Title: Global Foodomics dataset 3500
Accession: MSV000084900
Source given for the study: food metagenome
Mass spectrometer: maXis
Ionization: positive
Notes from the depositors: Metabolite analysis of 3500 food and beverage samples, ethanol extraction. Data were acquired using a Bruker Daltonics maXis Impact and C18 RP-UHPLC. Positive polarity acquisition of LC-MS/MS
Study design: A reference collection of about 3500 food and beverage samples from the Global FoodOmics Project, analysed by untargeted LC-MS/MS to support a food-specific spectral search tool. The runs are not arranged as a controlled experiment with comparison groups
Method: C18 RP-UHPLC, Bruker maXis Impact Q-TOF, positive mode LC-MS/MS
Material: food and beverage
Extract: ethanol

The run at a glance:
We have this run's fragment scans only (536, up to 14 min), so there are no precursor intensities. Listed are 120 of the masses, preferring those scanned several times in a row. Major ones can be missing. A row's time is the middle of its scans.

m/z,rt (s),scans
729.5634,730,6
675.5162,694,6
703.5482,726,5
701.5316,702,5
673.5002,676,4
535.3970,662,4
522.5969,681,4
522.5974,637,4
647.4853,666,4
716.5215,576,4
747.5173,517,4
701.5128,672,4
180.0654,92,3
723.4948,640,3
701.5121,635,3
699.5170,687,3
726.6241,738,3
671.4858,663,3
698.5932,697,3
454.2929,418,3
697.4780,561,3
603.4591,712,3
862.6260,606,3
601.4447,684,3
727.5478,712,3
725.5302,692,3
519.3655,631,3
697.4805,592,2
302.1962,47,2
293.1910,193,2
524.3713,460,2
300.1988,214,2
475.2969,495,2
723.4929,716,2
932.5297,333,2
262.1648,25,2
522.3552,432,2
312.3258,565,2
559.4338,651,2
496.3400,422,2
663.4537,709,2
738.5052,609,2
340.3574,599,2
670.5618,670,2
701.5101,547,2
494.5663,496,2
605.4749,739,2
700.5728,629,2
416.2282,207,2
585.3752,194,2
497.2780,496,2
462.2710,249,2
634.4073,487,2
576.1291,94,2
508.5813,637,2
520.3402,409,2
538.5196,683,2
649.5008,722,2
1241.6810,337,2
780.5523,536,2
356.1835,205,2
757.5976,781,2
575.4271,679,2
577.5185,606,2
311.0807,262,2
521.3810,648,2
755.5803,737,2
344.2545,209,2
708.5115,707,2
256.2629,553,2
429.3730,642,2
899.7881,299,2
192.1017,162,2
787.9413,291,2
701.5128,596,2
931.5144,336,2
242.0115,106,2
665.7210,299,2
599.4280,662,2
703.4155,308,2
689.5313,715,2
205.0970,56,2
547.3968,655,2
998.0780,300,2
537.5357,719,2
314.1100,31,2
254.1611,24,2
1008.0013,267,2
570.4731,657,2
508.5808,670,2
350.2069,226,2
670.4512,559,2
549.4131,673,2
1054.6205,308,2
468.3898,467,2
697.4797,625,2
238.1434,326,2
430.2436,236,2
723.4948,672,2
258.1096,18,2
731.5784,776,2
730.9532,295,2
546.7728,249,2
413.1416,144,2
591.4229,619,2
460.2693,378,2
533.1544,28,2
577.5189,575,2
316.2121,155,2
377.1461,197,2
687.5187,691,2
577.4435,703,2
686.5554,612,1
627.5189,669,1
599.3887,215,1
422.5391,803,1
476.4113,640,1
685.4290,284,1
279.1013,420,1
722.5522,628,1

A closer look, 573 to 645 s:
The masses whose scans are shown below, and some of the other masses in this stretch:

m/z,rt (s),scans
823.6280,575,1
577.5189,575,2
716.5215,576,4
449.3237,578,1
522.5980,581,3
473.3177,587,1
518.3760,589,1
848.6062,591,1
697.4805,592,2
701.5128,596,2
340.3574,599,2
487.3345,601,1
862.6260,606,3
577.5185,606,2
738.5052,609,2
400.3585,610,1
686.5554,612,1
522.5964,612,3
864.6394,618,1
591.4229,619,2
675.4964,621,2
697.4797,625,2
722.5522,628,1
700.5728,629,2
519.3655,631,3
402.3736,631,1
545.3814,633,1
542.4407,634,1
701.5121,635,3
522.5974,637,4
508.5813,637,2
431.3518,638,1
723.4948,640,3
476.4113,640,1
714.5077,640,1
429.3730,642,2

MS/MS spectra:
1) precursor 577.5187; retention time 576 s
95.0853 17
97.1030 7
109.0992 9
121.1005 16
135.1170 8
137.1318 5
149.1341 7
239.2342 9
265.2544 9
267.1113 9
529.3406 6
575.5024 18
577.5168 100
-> Ion formula C37H69O4+; adduct and structure open. A better scan would help confirm this.

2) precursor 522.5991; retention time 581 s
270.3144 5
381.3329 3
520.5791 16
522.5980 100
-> C36H76N+; most likely C36H75N as [M+H]+. No structure assigned.

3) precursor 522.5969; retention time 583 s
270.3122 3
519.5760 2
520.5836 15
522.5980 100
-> Ion formula C36H76N+; adduct and structure open. A better scan would help confirm this.

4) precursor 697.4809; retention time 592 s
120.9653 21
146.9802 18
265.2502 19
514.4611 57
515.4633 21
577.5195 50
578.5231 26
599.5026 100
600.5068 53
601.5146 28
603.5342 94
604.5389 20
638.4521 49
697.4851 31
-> Mass differences fit H3PO4 to 599.5026. Fragments: 601.5146 C37H70NaO4+, 265.2502 C16H34NaO+. Tentative composition C37H71NaO8P+.

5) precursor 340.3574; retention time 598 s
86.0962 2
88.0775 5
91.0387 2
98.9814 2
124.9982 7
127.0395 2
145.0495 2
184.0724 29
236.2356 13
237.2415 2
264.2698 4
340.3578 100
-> Low-mass fragments fit 91.0387 C3H7O3+, 86.0962 C5H12N+.

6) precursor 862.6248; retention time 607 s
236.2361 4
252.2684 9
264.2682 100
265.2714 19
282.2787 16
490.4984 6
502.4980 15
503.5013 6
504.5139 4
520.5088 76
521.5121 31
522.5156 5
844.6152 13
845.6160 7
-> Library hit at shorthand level: Hex2Cer 18:1;O2/16:0 | C46H87NO13 | [M+H]+. Class: dihexosylceramide.

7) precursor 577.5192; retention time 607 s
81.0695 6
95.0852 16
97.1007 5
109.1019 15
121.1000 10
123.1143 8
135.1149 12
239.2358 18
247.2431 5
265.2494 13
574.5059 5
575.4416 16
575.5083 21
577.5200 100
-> Tentative composition C37H69O4+. The call may need more than this one scan.

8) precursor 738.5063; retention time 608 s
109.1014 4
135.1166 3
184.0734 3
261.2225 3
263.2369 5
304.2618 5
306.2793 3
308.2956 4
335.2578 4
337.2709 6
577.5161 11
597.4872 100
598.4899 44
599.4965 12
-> PE 36:5, C41H72NO8P, [M+H]+; phosphatidylethanolamine by its class-specific fragments.

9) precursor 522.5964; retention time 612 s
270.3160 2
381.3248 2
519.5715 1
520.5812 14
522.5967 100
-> C36H76N+; most likely C36H75N as [M+H]+. No structure assigned.

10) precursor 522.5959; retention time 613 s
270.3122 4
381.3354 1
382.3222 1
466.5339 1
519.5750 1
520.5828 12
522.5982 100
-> Ion formula C36H76N+; adduct and structure open.

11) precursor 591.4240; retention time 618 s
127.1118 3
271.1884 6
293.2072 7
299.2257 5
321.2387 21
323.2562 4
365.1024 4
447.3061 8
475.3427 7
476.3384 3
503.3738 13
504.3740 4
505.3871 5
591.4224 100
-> Assigned ions: 503.3738 C31H51O5+, 447.3061 C25H44NaO5+, 321.2387 C18H34NaO3+. C33H60NaO7+; most likely C33H60O7 as [M+Na]+. No structure assigned. (p = 0.72)

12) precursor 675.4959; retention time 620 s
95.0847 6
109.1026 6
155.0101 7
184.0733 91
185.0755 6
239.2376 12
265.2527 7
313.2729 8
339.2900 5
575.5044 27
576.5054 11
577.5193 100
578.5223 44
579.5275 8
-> Mass differences fit H3PO4 to 577.5193. Low-mass fragments fit 95.0847 C7H11+.

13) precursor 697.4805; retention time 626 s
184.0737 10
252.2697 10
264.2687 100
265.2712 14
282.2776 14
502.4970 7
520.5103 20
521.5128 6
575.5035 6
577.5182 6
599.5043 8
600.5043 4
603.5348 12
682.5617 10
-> Ion formula C39H70O8P+; adduct and structure open. A better scan would help confirm this. Much of the strong signal is not assigned to this ion.

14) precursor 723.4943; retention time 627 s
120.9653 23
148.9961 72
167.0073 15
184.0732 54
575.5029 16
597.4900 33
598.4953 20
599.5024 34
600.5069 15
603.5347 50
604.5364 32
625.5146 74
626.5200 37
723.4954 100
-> Mass differences fit H3PO4 to 625.5146.

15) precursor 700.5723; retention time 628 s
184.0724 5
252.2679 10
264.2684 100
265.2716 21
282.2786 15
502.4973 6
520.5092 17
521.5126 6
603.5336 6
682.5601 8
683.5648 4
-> Assigned ions: 520.5092 C34H66NO2+, 282.2786 C18H36NO+, 264.2684 C18H34N+. hexosylceramide; HexCer 18:1;O2/16:0; C40H77NO8; [M+H]+. Double-bond positions are not determined.

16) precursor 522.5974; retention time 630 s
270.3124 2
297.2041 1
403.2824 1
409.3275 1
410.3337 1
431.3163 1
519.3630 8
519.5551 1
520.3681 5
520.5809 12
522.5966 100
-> Ion formula C36H76N+; adduct and structure open.

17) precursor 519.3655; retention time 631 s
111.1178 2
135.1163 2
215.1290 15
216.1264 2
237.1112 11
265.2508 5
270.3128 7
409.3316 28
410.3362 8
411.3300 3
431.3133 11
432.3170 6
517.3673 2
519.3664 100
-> Assigned product ions: 409.3316 C25H45O4+, 237.1112 C13H17O4+. Tentative composition C29H52NaO6+.

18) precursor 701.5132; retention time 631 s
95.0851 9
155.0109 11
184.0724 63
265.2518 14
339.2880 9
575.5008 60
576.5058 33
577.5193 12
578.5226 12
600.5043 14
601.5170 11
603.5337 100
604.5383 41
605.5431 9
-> Mass differences fit H3PO4 to 603.5337. Low-mass fragments fit 95.0851 C7H11+.

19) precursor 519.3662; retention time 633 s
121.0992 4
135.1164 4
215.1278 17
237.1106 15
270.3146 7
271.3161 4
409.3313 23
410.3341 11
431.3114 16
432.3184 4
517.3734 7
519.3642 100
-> Tentative composition C29H52NaO6+.

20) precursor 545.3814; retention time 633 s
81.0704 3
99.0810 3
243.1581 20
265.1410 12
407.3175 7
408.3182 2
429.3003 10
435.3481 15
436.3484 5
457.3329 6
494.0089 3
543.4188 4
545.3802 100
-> Low-mass fragments fit 99.0810 C6H11O+, 81.0704 C6H9+.

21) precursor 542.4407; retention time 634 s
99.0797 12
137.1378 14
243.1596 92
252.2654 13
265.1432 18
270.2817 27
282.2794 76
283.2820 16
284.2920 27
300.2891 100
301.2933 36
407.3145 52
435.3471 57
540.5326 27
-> Tentative composition C31H60NO6+. (p = 0.56)

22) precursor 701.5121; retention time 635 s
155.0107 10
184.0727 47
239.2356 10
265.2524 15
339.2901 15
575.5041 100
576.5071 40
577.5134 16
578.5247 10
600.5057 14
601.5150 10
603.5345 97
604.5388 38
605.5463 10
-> Mass differences fit H3PO4 to 603.5345.

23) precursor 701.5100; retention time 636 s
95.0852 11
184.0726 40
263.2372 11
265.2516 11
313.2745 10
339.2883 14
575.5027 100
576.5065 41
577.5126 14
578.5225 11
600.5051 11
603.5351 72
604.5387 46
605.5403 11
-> Low-mass fragments fit 95.0852 C7H11+.

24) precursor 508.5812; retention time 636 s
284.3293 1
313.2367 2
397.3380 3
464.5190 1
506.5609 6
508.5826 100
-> Tentative composition C35H74N+.

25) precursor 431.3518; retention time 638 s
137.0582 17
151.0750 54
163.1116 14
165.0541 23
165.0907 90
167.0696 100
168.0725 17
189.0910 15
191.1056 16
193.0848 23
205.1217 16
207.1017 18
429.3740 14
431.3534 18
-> Peaks explained: 167.0696 C9H11O3+, 165.0907 C10H13O2+, 151.0750 C9H11O2+. C28H47O3+; most likely C28H46O3 as [M+H]+. No structure assigned. (p = 0.70).
Chance of each structure for C28H46O3 [M+H]+:
CC1=C(C)C2=C(CCC(C)(CCCC(C)CCCC(C)CCCC(C)C)O2)C(=O)C1=O: 0.11
CC(=CCC1=C(O)C(C)=C(C)C(=O)C1=O)CCCC(C)CCCC(C)CCCC(C)C: 0.06
Cc1c(O)cc2c(c1C)OC(C)(CCCC(C)CCCC(C)CCCC(C)C)CC2=O: 0.05
Cc1c(O)cc2c(c1C=O)OC(C)(CCCC(C)CCCC(C)CCCC(C)C)CC2: 0.03
not listed: 0.75

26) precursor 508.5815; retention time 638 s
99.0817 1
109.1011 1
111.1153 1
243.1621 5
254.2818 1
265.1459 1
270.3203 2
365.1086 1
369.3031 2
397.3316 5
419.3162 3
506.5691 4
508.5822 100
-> Tentative composition C35H74N+. A better scan would help confirm this.

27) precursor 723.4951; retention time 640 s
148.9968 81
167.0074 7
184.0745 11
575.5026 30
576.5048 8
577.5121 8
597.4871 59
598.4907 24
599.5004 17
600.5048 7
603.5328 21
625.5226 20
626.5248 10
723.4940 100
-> Tentatively CCCCCC=CCC=CCCCCCCCC(=O)OCC(COP(=O)(O)OCC)OC(=O)CCCCCCCCCCCCCCC or a related isomer (C39H73O8P, [M+Na]+). (p = 0.52) Likely class: Glycerophospholipids.

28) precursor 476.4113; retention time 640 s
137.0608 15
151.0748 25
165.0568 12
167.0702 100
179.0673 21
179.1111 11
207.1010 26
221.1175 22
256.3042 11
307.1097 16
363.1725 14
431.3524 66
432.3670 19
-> Mass differences fit C2H7N to 431.3524. Ranked ion formulas (unconfirmed): C30H54NO3+ 0.40.

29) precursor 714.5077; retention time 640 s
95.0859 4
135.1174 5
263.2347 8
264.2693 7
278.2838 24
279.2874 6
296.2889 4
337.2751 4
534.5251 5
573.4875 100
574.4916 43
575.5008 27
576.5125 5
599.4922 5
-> Assigned product ions: 575.5008 C37H67O4+, 573.4875 C37H65O4+, 534.5251 C35H68NO2+, 278.2838 C19H36N+. [M+H]+ of PE 34:3, C39H72NO8P (rule-based lipid annotation).

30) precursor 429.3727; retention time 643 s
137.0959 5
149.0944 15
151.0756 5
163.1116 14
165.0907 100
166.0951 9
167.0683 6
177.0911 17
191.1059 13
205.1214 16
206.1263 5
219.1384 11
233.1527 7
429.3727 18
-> Fragment formulas: 205.1214 C13H17O2+, 177.0911 C11H13O2+, 165.0907 C10H13O2+, 163.1116 C11H15O+. Tentative composition C29H49O2+. (p = 0.58)

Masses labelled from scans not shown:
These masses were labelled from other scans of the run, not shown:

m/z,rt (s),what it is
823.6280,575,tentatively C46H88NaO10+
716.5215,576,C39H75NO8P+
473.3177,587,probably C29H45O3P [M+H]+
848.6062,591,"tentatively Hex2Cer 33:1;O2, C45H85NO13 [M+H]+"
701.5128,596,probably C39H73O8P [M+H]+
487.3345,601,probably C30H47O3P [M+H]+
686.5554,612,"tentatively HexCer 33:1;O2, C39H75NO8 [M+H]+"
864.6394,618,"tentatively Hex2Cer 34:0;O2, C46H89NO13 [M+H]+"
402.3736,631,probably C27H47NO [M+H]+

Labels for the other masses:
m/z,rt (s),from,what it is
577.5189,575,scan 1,probably C37H69O4+
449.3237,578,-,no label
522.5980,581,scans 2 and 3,probably C36H75N [M+H]+
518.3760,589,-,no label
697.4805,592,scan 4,tentatively C37H71NaO8P+
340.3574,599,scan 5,no label
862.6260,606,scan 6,"putatively Hex2Cer 18:1;O2/16:0, C46H87NO13 [M+H]+"
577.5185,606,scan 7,tentatively C37H69O4+
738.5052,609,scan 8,"PE 36:5, C41H72NO8P [M+H]+"
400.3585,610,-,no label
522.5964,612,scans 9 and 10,probably C36H75N [M+H]+
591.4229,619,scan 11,probably C33H60O7 [M+Na]+
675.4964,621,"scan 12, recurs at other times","no label (perhaps background, or a peak's tail)"
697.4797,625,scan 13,probably C39H70O8P+ (the spectrum may be mixed)
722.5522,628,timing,probably [M+Na]+ of the molecule that gives 700.5728 (HexCer 18:1;O2/16:0)
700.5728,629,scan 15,"HexCer 18:1;O2/16:0, C40H77NO8 [M+H]+"
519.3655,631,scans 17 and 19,tentatively C29H52NaO6+
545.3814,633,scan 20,no label
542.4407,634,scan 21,tentatively C31H60NO6+
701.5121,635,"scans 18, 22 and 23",no label
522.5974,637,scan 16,probably C36H76N+
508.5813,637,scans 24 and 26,tentatively C35H74N+
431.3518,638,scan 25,probably C28H46O3 [M+H]+
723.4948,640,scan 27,"tentatively CCCCCC=CCC=CCCCCCCCC(=O)OCC(COP(=O)(O)OCC)OC(=O)CCCCCCCCCCCCCCC or an isomer, C39H73O8P [M+Na]+"
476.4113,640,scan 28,no label
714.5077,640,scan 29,"PE 34:3, C39H72NO8P [M+H]+"
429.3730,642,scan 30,tentatively C29H49O2+

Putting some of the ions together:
- At 629 s, 2 masses probably come from one molecule, HexCer 18:1;O2/16:0 (C40H77NO8): 700.5728 [M+H]+ and 722.5522 [M+Na]+.